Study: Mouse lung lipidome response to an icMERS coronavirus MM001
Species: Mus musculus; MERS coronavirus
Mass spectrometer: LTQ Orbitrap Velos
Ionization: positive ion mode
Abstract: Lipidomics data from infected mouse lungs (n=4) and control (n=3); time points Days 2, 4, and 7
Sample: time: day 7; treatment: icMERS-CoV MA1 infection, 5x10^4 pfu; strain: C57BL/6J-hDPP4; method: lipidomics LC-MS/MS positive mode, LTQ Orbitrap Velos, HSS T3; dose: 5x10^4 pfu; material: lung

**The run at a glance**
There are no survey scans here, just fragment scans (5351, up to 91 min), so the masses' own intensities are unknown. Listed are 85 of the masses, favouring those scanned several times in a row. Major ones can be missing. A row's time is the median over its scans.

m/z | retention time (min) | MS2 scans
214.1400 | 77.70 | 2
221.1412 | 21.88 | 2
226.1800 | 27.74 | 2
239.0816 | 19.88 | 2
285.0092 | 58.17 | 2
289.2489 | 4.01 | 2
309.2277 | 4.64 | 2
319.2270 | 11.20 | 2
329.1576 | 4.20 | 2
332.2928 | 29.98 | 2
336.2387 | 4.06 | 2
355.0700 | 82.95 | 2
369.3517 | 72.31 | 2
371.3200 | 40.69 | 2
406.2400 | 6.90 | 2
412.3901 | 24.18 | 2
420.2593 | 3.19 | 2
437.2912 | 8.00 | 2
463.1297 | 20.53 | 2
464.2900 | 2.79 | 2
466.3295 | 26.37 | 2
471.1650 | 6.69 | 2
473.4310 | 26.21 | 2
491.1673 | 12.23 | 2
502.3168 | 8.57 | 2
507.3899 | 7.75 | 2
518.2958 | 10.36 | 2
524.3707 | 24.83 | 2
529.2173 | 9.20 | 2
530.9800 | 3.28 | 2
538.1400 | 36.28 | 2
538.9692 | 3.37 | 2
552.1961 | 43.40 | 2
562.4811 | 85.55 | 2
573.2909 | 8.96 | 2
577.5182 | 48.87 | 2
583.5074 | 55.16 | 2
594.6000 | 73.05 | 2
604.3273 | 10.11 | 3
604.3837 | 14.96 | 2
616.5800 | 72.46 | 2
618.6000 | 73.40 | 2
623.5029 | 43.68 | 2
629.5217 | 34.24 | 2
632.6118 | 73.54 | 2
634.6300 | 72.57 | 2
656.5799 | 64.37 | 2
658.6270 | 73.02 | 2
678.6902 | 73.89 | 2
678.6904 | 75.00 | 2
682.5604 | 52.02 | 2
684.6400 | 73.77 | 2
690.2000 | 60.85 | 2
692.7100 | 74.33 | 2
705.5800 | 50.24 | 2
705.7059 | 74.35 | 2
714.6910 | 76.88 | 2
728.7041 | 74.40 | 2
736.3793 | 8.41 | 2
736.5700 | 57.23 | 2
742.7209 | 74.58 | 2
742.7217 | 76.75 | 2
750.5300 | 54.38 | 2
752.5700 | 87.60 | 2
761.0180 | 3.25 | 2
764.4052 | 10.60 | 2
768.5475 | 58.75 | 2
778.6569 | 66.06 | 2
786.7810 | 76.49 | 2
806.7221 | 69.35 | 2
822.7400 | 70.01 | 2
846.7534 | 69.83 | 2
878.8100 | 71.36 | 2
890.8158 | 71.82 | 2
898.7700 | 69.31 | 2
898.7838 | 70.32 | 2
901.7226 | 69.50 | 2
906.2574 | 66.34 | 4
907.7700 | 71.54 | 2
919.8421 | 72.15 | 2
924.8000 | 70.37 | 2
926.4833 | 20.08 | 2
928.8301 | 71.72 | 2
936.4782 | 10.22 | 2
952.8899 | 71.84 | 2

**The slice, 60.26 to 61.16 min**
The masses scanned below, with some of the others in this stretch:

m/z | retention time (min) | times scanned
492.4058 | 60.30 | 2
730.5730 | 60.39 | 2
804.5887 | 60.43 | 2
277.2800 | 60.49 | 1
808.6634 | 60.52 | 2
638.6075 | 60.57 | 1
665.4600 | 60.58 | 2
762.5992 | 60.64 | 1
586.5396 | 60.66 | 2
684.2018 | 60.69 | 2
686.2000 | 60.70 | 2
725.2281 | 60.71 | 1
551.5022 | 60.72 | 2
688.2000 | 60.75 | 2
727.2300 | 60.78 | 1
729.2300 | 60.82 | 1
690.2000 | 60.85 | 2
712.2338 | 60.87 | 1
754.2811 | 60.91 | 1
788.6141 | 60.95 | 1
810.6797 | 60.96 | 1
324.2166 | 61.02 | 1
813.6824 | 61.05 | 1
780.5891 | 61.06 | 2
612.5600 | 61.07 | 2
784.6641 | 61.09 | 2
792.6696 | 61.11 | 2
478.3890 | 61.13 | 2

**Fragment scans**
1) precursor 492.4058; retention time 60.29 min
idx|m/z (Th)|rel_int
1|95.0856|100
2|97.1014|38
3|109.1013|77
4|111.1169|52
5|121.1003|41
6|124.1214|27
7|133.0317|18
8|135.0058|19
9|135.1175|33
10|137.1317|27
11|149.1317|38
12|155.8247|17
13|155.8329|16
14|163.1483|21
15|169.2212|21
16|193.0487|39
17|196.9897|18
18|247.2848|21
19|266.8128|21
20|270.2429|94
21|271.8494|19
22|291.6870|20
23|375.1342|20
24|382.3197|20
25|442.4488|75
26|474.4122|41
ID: Small ions: 163.1483 C12H19+, 135.1175 C10H15+, 111.1169 C8H15+, 109.1013 C8H13+, 97.1014 C7H13+, 95.0856 C7H11+. Ranked ion formulas (unconfirmed): C30H54NO4+ 0.44. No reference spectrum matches.

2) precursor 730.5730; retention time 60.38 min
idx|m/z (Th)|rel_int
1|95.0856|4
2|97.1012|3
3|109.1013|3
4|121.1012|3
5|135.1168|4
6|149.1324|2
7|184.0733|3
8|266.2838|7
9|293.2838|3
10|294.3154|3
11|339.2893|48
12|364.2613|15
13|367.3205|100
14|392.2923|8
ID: The ion is C41H81NO7P+.
Peak assignments: 95.0856 C7H11+; 266.2838 C18H36N+; 339.2893 C21H39O3+; 367.3205 C23H43O3+

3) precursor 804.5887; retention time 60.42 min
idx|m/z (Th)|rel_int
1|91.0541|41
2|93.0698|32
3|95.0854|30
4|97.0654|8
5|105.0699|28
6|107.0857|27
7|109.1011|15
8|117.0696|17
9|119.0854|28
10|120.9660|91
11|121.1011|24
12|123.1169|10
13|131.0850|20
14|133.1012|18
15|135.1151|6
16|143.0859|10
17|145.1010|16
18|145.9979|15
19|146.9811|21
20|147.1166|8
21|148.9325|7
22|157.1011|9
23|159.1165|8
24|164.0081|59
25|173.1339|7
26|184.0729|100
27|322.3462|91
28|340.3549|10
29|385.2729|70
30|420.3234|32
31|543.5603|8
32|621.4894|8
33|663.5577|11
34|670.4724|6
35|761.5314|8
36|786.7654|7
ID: Best ion formula, uncertain: C47H83NO7P+. Likely class: Glycerophospholipids.
Peak assignments: 91.0541 C7H7+; 93.0698 C7H9+; 95.0854 C7H11+; 97.0654 C6H9O+; 105.0699 C8H9+; 107.0857 C8H11+; 109.1011 C8H13+; 117.0696 C9H9+; 119.0854 C9H11+; 121.1011 C9H13+; 123.1169 C9H15+; 131.0850 C10H11+; 133.1012 C10H13+; 143.0859 C11H11+; 145.1010 C11H13+; 147.1166 C11H15+; 157.1011 C12H13+; 159.1165 C12H15+; 184.0729 C5H15NO4P+; 322.3462 C22H44N+

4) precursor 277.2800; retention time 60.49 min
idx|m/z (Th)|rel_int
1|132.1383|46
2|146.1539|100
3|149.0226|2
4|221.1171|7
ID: No confident formula. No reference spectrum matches.

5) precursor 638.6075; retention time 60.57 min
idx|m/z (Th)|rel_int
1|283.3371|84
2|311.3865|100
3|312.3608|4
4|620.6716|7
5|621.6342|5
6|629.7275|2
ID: Best ion formula, uncertain: C40H80NO4+.

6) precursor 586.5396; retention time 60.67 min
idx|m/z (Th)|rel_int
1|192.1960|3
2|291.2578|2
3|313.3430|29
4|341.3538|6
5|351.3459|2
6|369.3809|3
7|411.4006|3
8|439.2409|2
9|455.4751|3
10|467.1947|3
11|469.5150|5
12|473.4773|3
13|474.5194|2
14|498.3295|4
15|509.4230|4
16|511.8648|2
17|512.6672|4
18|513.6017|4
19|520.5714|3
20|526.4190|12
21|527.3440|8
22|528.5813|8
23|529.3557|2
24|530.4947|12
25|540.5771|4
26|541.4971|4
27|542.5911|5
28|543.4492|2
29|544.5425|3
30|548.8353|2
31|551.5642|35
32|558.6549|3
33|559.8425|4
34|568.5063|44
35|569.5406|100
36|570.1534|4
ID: Best ion formula, uncertain: C35H72NO5+.

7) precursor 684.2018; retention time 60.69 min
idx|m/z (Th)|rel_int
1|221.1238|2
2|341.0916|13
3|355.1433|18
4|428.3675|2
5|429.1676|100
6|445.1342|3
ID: Likely siloxane background ion. This scan alone may not settle the call.

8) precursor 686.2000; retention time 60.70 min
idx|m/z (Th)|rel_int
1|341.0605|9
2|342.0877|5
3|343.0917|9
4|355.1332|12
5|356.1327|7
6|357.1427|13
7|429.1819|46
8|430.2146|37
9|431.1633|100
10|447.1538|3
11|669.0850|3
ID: Likely siloxane background ion. This scan alone may not settle the call.

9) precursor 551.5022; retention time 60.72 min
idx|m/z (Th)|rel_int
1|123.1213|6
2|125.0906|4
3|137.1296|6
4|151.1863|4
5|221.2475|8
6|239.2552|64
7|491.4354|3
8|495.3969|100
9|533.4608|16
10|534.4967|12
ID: The ion is C35H67O4+. This scan alone may not settle the call.

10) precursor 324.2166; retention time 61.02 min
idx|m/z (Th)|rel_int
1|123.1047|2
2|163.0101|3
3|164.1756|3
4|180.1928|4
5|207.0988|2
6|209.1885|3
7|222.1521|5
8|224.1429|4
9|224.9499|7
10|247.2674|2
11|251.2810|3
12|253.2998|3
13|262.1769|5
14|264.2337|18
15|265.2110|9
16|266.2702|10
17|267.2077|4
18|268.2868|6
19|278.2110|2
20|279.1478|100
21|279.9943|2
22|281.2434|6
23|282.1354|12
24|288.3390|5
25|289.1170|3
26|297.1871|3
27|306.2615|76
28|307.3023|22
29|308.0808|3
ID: Best ion formula, uncertain: C18H30NO4+.

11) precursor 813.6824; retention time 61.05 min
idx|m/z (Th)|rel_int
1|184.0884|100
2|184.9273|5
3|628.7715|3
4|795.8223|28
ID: Best ion formula, uncertain: C47H94N2O6P+.

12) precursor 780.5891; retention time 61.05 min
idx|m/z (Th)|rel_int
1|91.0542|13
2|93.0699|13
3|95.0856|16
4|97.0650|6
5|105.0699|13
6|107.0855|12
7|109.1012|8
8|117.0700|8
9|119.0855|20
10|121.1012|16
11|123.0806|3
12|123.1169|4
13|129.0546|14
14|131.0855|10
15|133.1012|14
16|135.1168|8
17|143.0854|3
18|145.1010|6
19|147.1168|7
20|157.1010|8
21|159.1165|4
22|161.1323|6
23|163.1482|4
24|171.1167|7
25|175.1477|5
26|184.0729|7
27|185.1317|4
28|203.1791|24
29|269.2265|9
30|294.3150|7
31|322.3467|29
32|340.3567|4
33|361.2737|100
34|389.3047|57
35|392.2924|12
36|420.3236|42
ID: The ion is C45H83NO7P+. Likely class: Glycerophospholipids.
Peak assignments: 91.0542 C7H7+; 93.0699 C7H9+; 95.0856 C7H11+; 97.0650 C6H9O+; 105.0699 C8H9+; 107.0855 C8H11+; 109.1012 C8H13+; 117.0700 C9H9+; 119.0855 C9H11+; 121.1012 C9H13+; 123.1169 C9H15+; 129.0546 C6H9O3+; 131.0855 C10H11+; 133.1012 C10H13+; 135.1168 C10H15+; 145.1010 C11H13+; 147.1168 C11H15+; 157.1010 C12H13+; 161.1323 C12H17+; 171.1167 C13H15+; 175.1477 C13H19+; 184.0729 C5H15NO4P+; 185.1317 C14H17+; 203.1791 C15H23+; 269.2265 C20H29+; 294.3150 C20H40N+; 322.3467 C22H44N+; 361.2737 C23H37O3+; 389.3047 C25H41O3+

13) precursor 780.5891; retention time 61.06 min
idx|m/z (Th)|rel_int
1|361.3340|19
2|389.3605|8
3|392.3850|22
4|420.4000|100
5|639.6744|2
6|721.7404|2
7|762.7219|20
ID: The ion is C45H83NO7P+. This scan alone may not settle the call.

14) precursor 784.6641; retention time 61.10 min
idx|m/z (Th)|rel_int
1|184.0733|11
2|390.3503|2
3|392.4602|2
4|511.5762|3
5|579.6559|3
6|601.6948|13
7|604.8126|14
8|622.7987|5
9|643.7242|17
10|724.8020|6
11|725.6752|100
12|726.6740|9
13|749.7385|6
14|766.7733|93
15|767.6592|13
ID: The ion is C46H90NO8+. This scan alone may not settle the call. Some main peaks are unassigned, so the spectrum may be mixed.

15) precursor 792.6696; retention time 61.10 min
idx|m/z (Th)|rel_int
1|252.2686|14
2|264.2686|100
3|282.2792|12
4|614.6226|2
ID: Likely the lipid HexCer 42:2;O2 (C48H91NO8, [M+H-H2O]+).
Peak assignments: 252.2686 C17H34N+; 264.2686 C18H34N+; 282.2792 C18H36NO+

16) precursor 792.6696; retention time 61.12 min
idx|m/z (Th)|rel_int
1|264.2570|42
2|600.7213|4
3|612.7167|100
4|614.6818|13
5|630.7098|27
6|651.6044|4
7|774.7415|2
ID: The ion is C48H90NO7+. This scan alone may not settle the call. Some main peaks are unassigned, so the spectrum may be mixed.

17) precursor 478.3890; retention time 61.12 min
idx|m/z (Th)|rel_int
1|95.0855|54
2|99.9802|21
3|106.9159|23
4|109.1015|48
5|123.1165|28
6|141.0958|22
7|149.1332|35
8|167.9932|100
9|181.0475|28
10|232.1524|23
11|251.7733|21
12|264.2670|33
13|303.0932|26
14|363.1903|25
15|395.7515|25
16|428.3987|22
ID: Small ions: 149.1332 C11H17+, 123.1165 C9H15+, 109.1015 C8H13+, 95.0855 C7H11+. No confident formula. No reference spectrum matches.

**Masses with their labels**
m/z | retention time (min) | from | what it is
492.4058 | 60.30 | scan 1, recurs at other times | unlabelled (perhaps background, or a peak's tail)
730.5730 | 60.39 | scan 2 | C41H81NO7P+
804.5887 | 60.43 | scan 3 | tentatively C47H83NO7P+
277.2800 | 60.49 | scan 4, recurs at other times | unlabelled (perhaps background, or a peak's tail)
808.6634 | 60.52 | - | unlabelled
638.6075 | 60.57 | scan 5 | tentatively C40H80NO4+
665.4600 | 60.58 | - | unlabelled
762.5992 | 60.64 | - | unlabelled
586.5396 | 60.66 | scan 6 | tentatively C35H72NO5+
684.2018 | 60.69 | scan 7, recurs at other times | probably a siloxane background ion (perhaps background, or a peak's tail)
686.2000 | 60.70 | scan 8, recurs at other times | probably a siloxane background ion (perhaps background, or a peak's tail)
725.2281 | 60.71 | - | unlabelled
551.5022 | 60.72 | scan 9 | probably C35H67O4+
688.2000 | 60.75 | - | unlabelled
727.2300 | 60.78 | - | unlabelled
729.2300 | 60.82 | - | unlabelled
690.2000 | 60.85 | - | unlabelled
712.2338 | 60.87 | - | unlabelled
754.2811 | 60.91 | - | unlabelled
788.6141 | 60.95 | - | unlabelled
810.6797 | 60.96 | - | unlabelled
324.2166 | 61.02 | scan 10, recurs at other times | tentatively C18H30NO4+ (perhaps background, or a peak's tail)
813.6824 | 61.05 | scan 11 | tentatively C47H94N2O6P+
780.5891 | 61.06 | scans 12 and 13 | C45H83NO7P+
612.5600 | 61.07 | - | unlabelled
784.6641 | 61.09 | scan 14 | probably C46H90NO8+ (the spectrum may be mixed)
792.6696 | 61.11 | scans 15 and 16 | likely HexCer 42:2;O2, C48H91NO8 [M+H-H2O]+
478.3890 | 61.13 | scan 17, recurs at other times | unlabelled (perhaps background, or a peak's tail)